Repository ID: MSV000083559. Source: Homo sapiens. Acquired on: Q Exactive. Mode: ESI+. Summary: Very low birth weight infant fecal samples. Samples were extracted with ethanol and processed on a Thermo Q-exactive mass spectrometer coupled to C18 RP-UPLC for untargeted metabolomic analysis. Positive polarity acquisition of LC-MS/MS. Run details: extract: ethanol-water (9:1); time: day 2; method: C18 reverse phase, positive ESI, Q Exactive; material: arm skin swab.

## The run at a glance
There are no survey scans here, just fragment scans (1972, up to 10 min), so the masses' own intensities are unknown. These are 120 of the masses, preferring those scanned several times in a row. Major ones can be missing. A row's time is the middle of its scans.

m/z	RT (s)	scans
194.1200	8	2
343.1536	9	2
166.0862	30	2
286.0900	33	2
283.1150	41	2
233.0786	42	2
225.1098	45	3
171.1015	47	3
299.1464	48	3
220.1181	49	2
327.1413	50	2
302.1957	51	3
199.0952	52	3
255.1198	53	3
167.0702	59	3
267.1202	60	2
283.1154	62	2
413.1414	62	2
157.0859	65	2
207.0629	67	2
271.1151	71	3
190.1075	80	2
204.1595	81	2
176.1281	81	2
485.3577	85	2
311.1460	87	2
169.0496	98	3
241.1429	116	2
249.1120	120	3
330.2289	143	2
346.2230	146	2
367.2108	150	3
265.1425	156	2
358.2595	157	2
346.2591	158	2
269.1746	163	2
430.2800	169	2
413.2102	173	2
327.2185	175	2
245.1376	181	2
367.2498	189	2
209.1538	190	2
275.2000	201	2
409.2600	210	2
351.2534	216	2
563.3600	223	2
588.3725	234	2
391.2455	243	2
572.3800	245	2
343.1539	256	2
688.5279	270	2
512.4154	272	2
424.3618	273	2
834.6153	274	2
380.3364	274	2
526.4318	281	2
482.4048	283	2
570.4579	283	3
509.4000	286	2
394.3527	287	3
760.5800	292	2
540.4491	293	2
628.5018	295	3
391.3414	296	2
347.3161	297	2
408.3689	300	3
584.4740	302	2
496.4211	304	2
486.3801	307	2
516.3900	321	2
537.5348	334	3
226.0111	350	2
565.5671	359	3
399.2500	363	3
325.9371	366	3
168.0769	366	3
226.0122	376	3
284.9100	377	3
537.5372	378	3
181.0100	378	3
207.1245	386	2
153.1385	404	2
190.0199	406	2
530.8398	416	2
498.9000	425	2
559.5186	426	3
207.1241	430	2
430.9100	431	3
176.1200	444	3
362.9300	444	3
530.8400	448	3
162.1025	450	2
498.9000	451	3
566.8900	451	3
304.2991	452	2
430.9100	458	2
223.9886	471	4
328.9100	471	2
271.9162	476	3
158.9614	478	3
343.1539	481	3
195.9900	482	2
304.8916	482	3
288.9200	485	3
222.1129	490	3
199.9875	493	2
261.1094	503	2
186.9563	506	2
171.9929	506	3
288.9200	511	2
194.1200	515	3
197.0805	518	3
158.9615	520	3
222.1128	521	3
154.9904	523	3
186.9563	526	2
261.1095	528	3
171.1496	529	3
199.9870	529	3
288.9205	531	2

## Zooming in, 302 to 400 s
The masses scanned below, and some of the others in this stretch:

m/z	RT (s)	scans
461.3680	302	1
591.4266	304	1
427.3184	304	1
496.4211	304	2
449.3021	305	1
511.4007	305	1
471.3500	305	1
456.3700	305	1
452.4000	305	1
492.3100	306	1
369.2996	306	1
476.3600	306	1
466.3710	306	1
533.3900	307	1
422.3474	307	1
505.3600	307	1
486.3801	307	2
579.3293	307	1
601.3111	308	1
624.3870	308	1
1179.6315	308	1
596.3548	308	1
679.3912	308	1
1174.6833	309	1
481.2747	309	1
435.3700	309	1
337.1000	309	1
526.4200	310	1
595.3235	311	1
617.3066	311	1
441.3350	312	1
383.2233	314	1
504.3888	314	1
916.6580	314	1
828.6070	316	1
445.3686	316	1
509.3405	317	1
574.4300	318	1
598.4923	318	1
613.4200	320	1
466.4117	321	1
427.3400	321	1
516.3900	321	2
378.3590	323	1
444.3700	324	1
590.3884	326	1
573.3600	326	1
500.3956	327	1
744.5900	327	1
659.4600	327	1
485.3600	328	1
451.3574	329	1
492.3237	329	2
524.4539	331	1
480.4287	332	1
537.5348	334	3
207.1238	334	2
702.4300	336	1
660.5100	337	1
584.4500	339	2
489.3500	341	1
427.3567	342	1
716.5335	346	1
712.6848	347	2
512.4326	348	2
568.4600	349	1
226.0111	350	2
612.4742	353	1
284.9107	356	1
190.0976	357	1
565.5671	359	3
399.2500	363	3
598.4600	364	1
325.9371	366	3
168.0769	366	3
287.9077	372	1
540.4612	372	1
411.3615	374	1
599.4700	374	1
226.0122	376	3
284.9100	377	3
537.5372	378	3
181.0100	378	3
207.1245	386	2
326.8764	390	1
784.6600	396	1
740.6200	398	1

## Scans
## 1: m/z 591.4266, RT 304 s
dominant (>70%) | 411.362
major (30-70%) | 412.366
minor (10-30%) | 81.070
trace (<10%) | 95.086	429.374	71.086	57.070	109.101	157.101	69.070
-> Tentatively CCC(CCC(C)C1CCC2C3C(=O)C=C4CC(OC5OC(CO)C(O)C(O)C5O)CCC4(C)C3CCC12C)C(C)C or a related isomer (C35H58O7, [M+H]+). Estimated probability 0.67. Likely class: Steroids and steroid derivatives.
Peaks:
- 81.070 C6H9+
- 95.086 C7H11+
- 411.362 C29H47O+
- 429.374 C29H49O2+

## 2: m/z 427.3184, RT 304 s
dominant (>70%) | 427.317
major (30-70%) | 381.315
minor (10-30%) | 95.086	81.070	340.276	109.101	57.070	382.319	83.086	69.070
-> Mass differences fit CH2O2 to 381.315. Small ions: 109.101 C8H13+, 95.086 C7H11+, 83.086 C6H11+, 81.070 C6H9+, 69.070 C5H9+, 57.070 C4H9+. Ranked ion formulas (unconfirmed): C28H43O3+, score 0.44; C26H44NaO3+, score 0.39. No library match. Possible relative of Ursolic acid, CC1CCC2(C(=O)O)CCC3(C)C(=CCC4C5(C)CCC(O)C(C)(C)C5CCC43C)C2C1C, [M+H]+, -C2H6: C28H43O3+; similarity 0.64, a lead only.

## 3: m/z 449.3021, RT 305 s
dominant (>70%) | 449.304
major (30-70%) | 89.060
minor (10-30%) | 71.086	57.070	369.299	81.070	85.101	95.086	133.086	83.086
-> Ion C28H42NaO3+, likely [M+Na]+ of C28H42O3; structure open. A better scan would help confirm this. Estimated probability 0.75.
Peaks:
- 57.070 C4H9+
- 71.086 C5H11+
- 81.070 C6H9+
- 83.086 C6H11+
- 85.101 C6H13+
- 95.086 C7H11+
- 449.304 precursor

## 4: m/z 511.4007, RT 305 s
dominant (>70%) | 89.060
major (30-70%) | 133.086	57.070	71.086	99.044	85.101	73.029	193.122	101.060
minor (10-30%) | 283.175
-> Ranked ion formulas (unconfirmed): C30H55O6+, score 0.69. If right, neutral C30H54O6, [M+H]+. If C30H55O6+: fragments: 193.122 C12H17O2+, 101.060 C5H9O2+, 99.044 C5H7O2+, 85.101 C6H13+, 73.029 C3H5O2+, 71.086 C5H11+, 57.070 C4H9+. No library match.

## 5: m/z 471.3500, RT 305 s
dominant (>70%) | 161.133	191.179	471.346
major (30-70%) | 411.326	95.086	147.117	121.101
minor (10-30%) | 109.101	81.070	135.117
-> Ion C30H47O4+, likely [M+H]+ of C30H46O4; structure open. Estimated probability 0.86. Likely class: Prenol lipids.
Peaks:
- 81.070 C6H9+
- 95.086 C7H11+
- 109.101 C8H13+
- 121.101 C9H13+
- 135.117 C10H15+
- 147.117 C11H15+
- 161.133 C12H17+
- 191.179 C14H23+
- 411.326 C28H43O2+ loss of C2H4O2
- 471.346 precursor

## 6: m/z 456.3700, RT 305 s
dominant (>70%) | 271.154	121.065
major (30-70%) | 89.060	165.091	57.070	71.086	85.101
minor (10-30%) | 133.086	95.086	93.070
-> Small ions: 95.086 C7H11+, 93.070 C7H9+, 89.060 C4H9O2+, 85.101 C6H13+, 71.086 C5H11+, 57.070 C4H9+. No confident formula. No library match.

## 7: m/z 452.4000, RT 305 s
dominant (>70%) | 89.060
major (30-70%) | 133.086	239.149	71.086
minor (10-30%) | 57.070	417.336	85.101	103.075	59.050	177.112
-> Small ions: 89.060 C4H9O2+, 85.101 C6H13+, 71.086 C5H11+, 59.050 C3H7O+, 57.070 C4H9+. No confident formula. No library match.

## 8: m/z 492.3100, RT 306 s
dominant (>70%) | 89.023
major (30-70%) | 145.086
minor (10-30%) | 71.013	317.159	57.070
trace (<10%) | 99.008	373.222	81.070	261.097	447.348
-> Small ions: 99.008 C4H3O3+, 89.023 C3H5O3+, 71.013 C3H3O2+, 57.070 C4H9+. Ranked ion formulas (unconfirmed): C24H47NO7P+, score 0.20. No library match.

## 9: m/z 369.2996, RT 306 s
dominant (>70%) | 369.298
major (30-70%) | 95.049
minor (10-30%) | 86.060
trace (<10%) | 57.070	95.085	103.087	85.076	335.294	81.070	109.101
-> Tentative composition C22H41O4+. A better scan would help confirm this. Estimated probability 0.77.
Chance of each structure:
- 9,10,12,13-tetrahydroxydocosanoic acid, CCCCCCCCCC(O)C(O)CC(O)C(O)CCCCCCCC(=O)O as [M+H-2H2O]+ 15%
- CCCCCC1OC1CC1OC1CCCCCCCCCC(=O)OCC as [M+H]+ 3%
- 3-[1-(5-carboxypentyl)cyclopropyl]-2-methyldodecanoic acid, CCCCCCCCCC(C(C)C(=O)O)C1(CCCCCC(=O)O)CC1 as [M+H]+ 3%
- none of these 79%
Peaks:
- 57.070 C4H9+
- 81.070 C6H9+
- 95.049 C6H7O+
- 95.085 C7H11+
- 109.101 C8H13+
- 369.298 precursor

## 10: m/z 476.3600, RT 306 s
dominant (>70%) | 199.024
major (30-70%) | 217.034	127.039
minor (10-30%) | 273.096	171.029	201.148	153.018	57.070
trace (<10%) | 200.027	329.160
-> Tentative composition C25H50NO7+. This ion alone may not settle the call.

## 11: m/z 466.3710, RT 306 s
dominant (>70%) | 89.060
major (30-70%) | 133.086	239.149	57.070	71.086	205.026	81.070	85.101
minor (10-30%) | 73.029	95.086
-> Ion C24H52NO7+, likely [M+NH4]+ of C24H48O7; structure open. A better scan would help confirm this. Estimated probability 0.86.
Chance of each structure for C24H48O7 [M+NH4]+:
- CCCCCCCCCCCCCC(=O)OCCOCCOCCOCCOCCO 28%
- none of these 72%
Peaks:
- 57.070 C4H9+
- 71.086 C5H11+
- 73.029 C3H5O2+
- 81.070 C6H9+
- 85.101 C6H13+
- 95.086 C7H11+
- 239.149 C10H23O6+

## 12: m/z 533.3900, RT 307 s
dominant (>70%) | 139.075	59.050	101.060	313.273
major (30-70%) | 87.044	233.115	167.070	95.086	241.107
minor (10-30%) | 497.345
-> Small ions: 95.086 C7H11+, 87.044 C4H7O2+, 59.050 C3H7O+. No confident formula. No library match.

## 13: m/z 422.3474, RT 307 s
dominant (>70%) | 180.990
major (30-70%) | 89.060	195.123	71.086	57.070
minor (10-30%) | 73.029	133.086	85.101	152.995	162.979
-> Ion C22H48NO6+, likely [M+NH4]+ of C22H44O6; structure open. A better scan would help confirm this. Estimated probability 0.86.
Peaks:
- 57.070 C4H9+
- 71.086 C5H11+
- 73.029 C3H5O2+
- 85.101 C6H13+
- 195.123 C8H19O5+

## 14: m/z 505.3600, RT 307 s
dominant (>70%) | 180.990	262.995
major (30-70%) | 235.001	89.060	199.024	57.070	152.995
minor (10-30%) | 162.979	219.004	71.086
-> Small ions: 89.060 C4H9O2+, 71.086 C5H11+, 57.070 C4H9+. No confident formula. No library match.

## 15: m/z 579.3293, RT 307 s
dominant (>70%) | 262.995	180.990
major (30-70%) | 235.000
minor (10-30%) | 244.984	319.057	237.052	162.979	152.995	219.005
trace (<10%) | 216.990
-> Tentative composition C28H52O10P+. Estimated probability 0.67.
Peaks:
- 152.995 C3H6O5P+
- 162.979 C4H4O5P+
- 180.990 C4H6O6P+
- 216.990 C7H6O6P+
- 219.005 C7H8O6P+
- 235.000 C7H8O7P+
- 237.052 C8H14O6P+
- 244.984 C8H6O7P+
- 262.995 C8H8O8P+

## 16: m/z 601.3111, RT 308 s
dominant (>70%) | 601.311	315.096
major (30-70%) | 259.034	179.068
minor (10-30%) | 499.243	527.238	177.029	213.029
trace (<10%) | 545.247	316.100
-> Ion C28H51NaO10P+, likely [M+Na]+ of C28H51O10P; structure open. Estimated probability 0.84.
Peaks:
- 177.029 C4H11NaO4P+
- 179.068 C8H12NaO3+
- 213.029 C7H11NaO4P+
- 259.034 C8H13NaO6P+
- 315.096 C12H21NaO6P+
- 527.238 C24H41NaO9P+ loss of C4H10O
- 545.247 C24H43NaO10P+ loss of C4H8
- 601.311 precursor

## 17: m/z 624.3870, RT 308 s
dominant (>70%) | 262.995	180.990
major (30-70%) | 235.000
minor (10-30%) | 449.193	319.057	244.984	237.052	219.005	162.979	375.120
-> Tentative composition C30H59NO10P+. Estimated probability 0.67.
Peaks:
- 162.979 C4H4O5P+
- 180.990 C4H6O6P+
- 219.005 C7H8O6P+
- 235.000 C7H8O7P+
- 237.052 C8H14O6P+
- 244.984 C8H6O7P+
- 262.995 C8H8O8P+
- 319.057 C12H16O8P+

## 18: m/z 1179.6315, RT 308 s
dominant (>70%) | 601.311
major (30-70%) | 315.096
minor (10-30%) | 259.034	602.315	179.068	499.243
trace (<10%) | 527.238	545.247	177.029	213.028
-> Comes out with scan 16, and the two masses fit one molecule, C28H51O10P, as [M+Na]+ there and [2M+Na]+ here. That would make the ion C56H102NaO20P2+.

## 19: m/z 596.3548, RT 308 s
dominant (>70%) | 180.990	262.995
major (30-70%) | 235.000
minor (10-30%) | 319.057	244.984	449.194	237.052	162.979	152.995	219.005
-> Appears at about the same time as scan 16, and together they fit one molecule, C28H51O10P, as [M+Na]+ there and [M+NH4]+ here. So this ion is probably C28H55NO10P+.
Chance of each structure for C28H51O10P [M+NH4]+:
- CCCCOC(=O)CC(C(=O)OCCCC)P(=O)(OCCCC)C(CC(=O)OCCCC)C(=O)OCCCC (in silico) 16%
- none of these 84%
Peaks:
- 152.995 C3H6O5P+
- 162.979 C4H4O5P+
- 180.990 C4H6O6P+
- 219.005 C7H8O6P+
- 235.000 C7H8O7P+
- 237.052 C8H14O6P+
- 244.984 C8H6O7P+
- 262.995 C8H8O8P+
- 319.057 C12H16O8P+

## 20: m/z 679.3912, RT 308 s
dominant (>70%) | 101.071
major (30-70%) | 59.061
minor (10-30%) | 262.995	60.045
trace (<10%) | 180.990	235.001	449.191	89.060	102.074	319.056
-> Small ions: 101.071 C4H9N2O+, 60.045 C2H6NO+, 59.061 C2H7N2+. No confident formula. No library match.

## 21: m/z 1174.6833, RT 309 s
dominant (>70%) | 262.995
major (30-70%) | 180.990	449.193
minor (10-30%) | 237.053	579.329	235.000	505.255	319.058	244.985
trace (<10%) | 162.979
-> Ion C56H106NO20P2+, likely [2M+NH4]+ of C28H51O10P; structure open. This ion alone may not settle the call. Estimated probability 0.71.
Peaks:
- 162.979 C4H4O5P+
- 180.990 C4H6O6P+
- 235.000 C7H8O7P+
- 237.053 C8H14O6P+
- 244.985 C8H6O7P+
- 262.995 C8H8O8P+

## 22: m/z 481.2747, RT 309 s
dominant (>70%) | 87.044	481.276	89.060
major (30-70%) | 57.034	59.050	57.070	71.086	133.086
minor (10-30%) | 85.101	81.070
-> Ion C24H42NaO8+, likely [M+Na]+ of C24H42O8; structure open. Estimated probability 0.83. Likely class: Carboxylic acids and derivatives. This ion alone may not settle the call.
Peaks:
- 57.034 C3H5O+
- 57.070 C4H9+
- 59.050 C3H7O+
- 71.086 C5H11+
- 81.070 C6H9+
- 85.101 C6H13+
- 87.044 C4H7O2+
- 89.060 C4H9O2+
- 133.086 C6H13O3+
- 481.276 precursor

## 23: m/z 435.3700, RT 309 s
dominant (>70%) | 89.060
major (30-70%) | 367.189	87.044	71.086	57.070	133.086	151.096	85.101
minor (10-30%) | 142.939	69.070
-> Tentative composition C24H51O6+. Estimated probability 0.55.
Chance of each structure for C24H50O6 [M+H]+:
- CCCCCCCCCCCCCCOCCOCCOCCOCCOCCO 43%
- none of these 57%
Peaks:
- 57.070 C4H9+
- 69.070 C5H9+
- 71.086 C5H11+
- 85.101 C6H13+
- 87.044 C4H7O2+
- 151.096 C6H15O4+

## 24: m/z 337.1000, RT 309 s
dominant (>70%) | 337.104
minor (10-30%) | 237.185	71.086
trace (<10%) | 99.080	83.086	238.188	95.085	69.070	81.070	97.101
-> Small ions: 97.101 C7H13+, 95.085 C7H11+, 83.086 C6H11+, 81.070 C6H9+, 71.086 C5H11+, 69.070 C5H9+. No confident formula. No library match.

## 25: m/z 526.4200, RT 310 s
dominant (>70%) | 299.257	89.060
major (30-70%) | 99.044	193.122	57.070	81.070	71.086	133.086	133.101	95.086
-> Small ions: 133.101 C10H13+, 95.086 C7H11+, 89.060 C4H9O2+, 81.070 C6H9+, 71.086 C5H11+, 57.070 C4H9+. No confident formula. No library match.

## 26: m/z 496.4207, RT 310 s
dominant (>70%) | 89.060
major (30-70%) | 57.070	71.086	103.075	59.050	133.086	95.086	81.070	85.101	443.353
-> Tentative composition C26H58NO7+. Estimated probability 0.52.
Chance of each structure for C26H54O7 [M+NH4]+:
- CCCCCCCCCCCCCOCCOCCOCCOCCOCCOCCOC 22%
- 3,6,9,12,15,18-Hexaoxadotriacontan-1-ol, CCCCCCCCCCCCCCOCCOCCOCCOCCOCCOCCO 4%
- none of these 74%
Peaks:
- 57.070 C4H9+
- 59.050 C3H7O+
- 71.086 C5H11+
- 81.070 C6H9+
- 85.101 C6H13+
- 95.086 C7H11+
- 103.075 C5H11O2+

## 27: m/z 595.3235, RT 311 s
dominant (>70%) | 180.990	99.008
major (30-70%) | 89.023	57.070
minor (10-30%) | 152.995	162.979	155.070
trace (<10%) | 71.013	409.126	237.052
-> Tentative composition C28H52O11P+. Estimated probability 0.65.
Peaks:
- 57.070 C4H9+
- 71.013 C3H3O2+
- 89.023 C3H5O3+
- 99.008 C4H3O3+
- 152.995 C3H6O5P+
- 155.070 C8H11O3+
- 162.979 C4H4O5P+
- 180.990 C4H6O6P+
- 237.052 C8H14O6P+
- 409.126 C16H26O10P+

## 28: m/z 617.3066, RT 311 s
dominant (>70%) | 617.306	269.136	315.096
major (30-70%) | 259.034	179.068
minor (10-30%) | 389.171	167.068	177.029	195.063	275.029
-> No confident formula. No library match.

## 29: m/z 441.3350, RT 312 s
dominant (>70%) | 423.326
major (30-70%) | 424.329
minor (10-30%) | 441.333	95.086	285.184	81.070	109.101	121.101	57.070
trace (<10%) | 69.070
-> Ion C29H45O3+, likely [M+H]+ of C29H44O3; structure open. Estimated probability 0.85.
Peaks:
- 57.070 C4H9+
- 69.070 C5H9+
- 81.070 C6H9+
- 95.086 C7H11+
- 109.101 C8H13+
- 121.101 C9H13+
- 285.184 C19H25O2+
- 423.326 C29H43O2+ loss of H2O
- 441.333 precursor

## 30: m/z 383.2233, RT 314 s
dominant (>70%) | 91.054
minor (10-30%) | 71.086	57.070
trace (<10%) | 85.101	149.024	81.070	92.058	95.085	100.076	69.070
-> Ion C24H31O4+, likely [M+H]+ of C24H30O4; structure open. Estimated probability 0.87. Likely class: Benzene and substituted derivatives.
Chance of each structure for C24H30O4 [M+H]+:
- dibenzyl decanedioate, O=C(CCCCCCCCC(=O)OCc1ccccc1)OCc1ccccc1 18%
- 2-O-benzyl 1-O-nonyl benzene-1,2-dicarboxylate, CCCCCCCCCOC(=O)c1ccccc1C(=O)OCc1ccccc1 3%
- none of these 79%
Peaks:
- 57.070 C4H9+
- 71.086 C5H11+
- 81.070 C6H9+
- 85.101 C6H13+
- 91.054 C7H7+
- 95.085 C7H11+
- 149.024 C8H5O3+

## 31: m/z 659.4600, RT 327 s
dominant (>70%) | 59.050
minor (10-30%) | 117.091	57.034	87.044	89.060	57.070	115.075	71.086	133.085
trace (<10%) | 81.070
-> Tentative composition C36H64N2NaO7+. This spectrum alone may not be enough to confirm it. Estimated probability 0.69.
Peaks:
- 57.034 C3H5O+
- 57.070 C4H9+
- 59.050 C3H7O+
- 71.086 C5H11+
- 81.070 C6H9+
- 87.044 C4H7O2+
- 115.075 C6H11O2+
- 117.091 C6H13O2+

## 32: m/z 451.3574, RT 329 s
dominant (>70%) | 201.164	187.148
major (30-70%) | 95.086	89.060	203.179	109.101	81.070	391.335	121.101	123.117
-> Composition C31H47O2+; not identified further. Estimated probability 0.97. Likely class: Prenol lipids.
Chance of each structure:
- methyl betulonate, C=C(C)C1CCC2(C(=O)OC)CCC3(C)C(CCC4C5(C)CCC(=O)C(C)(C)C5CCC43C)C12 as [M+H-H2O]+ 13%
- CC(=O)OC1CCC2(C)C(CCC3(C)C2CC=C2C4=C(C=CC4C(C)C)CCC23C)C1(C)C as [M+H]+ (in silico) 4%
- none of these 83%
Peaks:
- 81.070 C6H9+
- 95.086 C7H11+
- 109.101 C8H13+
- 121.101 C9H13+
- 123.117 C9H15+
- 187.148 C14H19+
- 201.164 C15H21+
- 203.179 C15H23+
- 391.335 C29H43+ loss of C2H4O2

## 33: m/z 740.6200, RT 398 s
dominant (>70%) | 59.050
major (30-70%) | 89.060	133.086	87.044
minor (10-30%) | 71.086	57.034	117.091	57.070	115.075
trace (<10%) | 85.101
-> Ion C40H86NO10+, likely [M+NH4]+ of C40H82O10; structure open. A better scan would help confirm this. Estimated probability 0.78.
Chance of each structure for C40H82O10 [M+NH4]+:
- CCCCCCCCCCCCCCCCCCCCCCOCCOCCOCCOCCOCCOCCOCCOCCOCCO (in silico) 12%
- none of these 88%
Peaks:
- 57.034 C3H5O+
- 57.070 C4H9+
- 59.050 C3H7O+
- 71.086 C5H11+
- 85.101 C6H13+
- 87.044 C4H7O2+
- 115.075 C6H11O2+
- 117.091 C6H13O2+

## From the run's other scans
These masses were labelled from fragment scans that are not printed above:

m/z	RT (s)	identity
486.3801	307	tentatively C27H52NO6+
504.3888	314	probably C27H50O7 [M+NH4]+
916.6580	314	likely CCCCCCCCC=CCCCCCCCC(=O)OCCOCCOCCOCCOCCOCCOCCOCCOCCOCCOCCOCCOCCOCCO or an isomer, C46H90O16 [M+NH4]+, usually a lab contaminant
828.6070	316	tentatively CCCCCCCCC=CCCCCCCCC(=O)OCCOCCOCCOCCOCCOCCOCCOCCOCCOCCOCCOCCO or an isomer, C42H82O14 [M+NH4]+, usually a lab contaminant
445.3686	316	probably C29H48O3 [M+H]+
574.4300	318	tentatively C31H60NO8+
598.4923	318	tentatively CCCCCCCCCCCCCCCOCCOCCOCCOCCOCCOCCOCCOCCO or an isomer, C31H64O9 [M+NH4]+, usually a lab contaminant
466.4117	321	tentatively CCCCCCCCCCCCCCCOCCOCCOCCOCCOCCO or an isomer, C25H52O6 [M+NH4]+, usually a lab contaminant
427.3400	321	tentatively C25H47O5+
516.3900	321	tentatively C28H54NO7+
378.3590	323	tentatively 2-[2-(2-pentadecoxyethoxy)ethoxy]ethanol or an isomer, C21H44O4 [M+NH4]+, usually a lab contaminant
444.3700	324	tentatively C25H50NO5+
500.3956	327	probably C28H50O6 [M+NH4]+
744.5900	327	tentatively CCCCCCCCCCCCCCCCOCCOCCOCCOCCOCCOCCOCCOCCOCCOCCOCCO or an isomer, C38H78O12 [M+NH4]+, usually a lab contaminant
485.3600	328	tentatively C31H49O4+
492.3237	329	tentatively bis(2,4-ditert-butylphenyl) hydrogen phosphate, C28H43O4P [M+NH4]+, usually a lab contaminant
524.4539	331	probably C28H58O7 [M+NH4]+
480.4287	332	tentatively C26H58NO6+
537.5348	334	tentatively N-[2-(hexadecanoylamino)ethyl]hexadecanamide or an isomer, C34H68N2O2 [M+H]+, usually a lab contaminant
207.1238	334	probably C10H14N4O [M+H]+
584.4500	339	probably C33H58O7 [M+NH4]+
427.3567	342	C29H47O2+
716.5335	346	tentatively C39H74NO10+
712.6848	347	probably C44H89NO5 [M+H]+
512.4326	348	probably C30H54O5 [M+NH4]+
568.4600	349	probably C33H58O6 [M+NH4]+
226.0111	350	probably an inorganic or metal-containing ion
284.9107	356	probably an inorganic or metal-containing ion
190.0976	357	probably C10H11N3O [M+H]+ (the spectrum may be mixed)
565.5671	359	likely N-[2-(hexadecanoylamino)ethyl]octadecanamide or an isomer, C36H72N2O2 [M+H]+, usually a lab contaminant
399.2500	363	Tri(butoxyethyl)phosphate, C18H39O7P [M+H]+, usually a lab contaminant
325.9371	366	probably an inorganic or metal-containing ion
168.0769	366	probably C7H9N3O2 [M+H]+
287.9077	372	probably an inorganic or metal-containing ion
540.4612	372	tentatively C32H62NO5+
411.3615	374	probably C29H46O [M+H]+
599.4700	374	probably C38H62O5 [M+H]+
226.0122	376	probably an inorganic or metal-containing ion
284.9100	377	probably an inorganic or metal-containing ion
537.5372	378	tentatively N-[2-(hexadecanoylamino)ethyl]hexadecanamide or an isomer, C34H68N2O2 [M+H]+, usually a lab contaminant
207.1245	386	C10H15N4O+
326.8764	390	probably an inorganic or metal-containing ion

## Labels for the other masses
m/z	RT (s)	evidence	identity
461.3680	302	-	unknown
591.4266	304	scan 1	tentatively CCC(CCC(C)C1CCC2C3C(=O)C=C4CC(OC5OC(CO)C(O)C(O)C5O)CCC4(C)C3CCC12C)C(C)C or an isomer, C35H58O7 [M+H]+
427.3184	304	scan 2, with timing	probably [M+H]+ of the molecule that gives 449.3021 (C28H42O3)
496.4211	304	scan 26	tentatively C26H58NO7+, in a PEG-type series, so probably a contaminant
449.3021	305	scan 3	probably C28H42O3 [M+Na]+
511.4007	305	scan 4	unknown
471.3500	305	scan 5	probably C30H46O4 [M+H]+
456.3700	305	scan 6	unknown
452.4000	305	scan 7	unknown
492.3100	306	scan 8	unknown
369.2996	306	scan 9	tentatively C22H41O4+
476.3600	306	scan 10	tentatively C25H50NO7+
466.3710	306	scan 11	probably C24H48O7 [M+NH4]+
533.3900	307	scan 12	unknown
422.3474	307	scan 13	probably C22H44O6 [M+NH4]+
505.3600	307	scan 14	unknown
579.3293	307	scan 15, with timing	probably [M+H]+ of the molecule that gives 596.3548 (C28H51O10P)
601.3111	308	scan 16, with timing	probably [M+Na]+ of the molecule that gives 596.3548 (C28H51O10P)
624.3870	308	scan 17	tentatively C30H59NO10P+
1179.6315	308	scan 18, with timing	probably [2M+Na]+ of the molecule that gives 596.3548 (C28H51O10P)
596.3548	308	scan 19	probably C28H51O10P [M+NH4]+
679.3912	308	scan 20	unknown
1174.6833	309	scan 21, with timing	probably [2M+NH4]+ of the molecule that gives 596.3548 (C28H51O10P)
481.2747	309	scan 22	probably C24H42O8 [M+Na]+
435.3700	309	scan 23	tentatively C24H51O6+
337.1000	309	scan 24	unknown
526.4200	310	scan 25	unknown
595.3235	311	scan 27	tentatively C28H52O11P+
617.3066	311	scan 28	unknown
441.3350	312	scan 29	probably C29H44O3 [M+H]+
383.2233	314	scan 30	probably C24H30O4 [M+H]+
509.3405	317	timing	probably [M+Na]+ of the molecule that gives 504.3888 (C27H50O7)
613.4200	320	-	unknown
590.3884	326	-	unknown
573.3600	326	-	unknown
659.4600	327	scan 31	tentatively C36H64N2NaO7+
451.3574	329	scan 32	C31H47O2+
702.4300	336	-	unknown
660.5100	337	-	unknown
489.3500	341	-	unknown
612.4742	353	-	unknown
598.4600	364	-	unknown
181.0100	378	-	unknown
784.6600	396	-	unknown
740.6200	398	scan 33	probably C40H82O10 [M+NH4]+

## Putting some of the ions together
- At 305 s, 2 masses probably come from one molecule, C28H42O3: 449.3021 [M+Na]+ and 427.3184 [M+H]+.
- At 308 s, 5 masses probably come from one molecule, C28H51O10P: 596.3548 [M+NH4]+, 579.3293 [M+H]+, 601.3111 [M+Na]+, 1179.6315 [2M+Na]+ and 1174.6833 [2M+NH4]+.
- At 314 s, 2 masses probably come from one molecule, C27H50O7: 504.3888 [M+NH4]+ and 509.3405 [M+Na]+.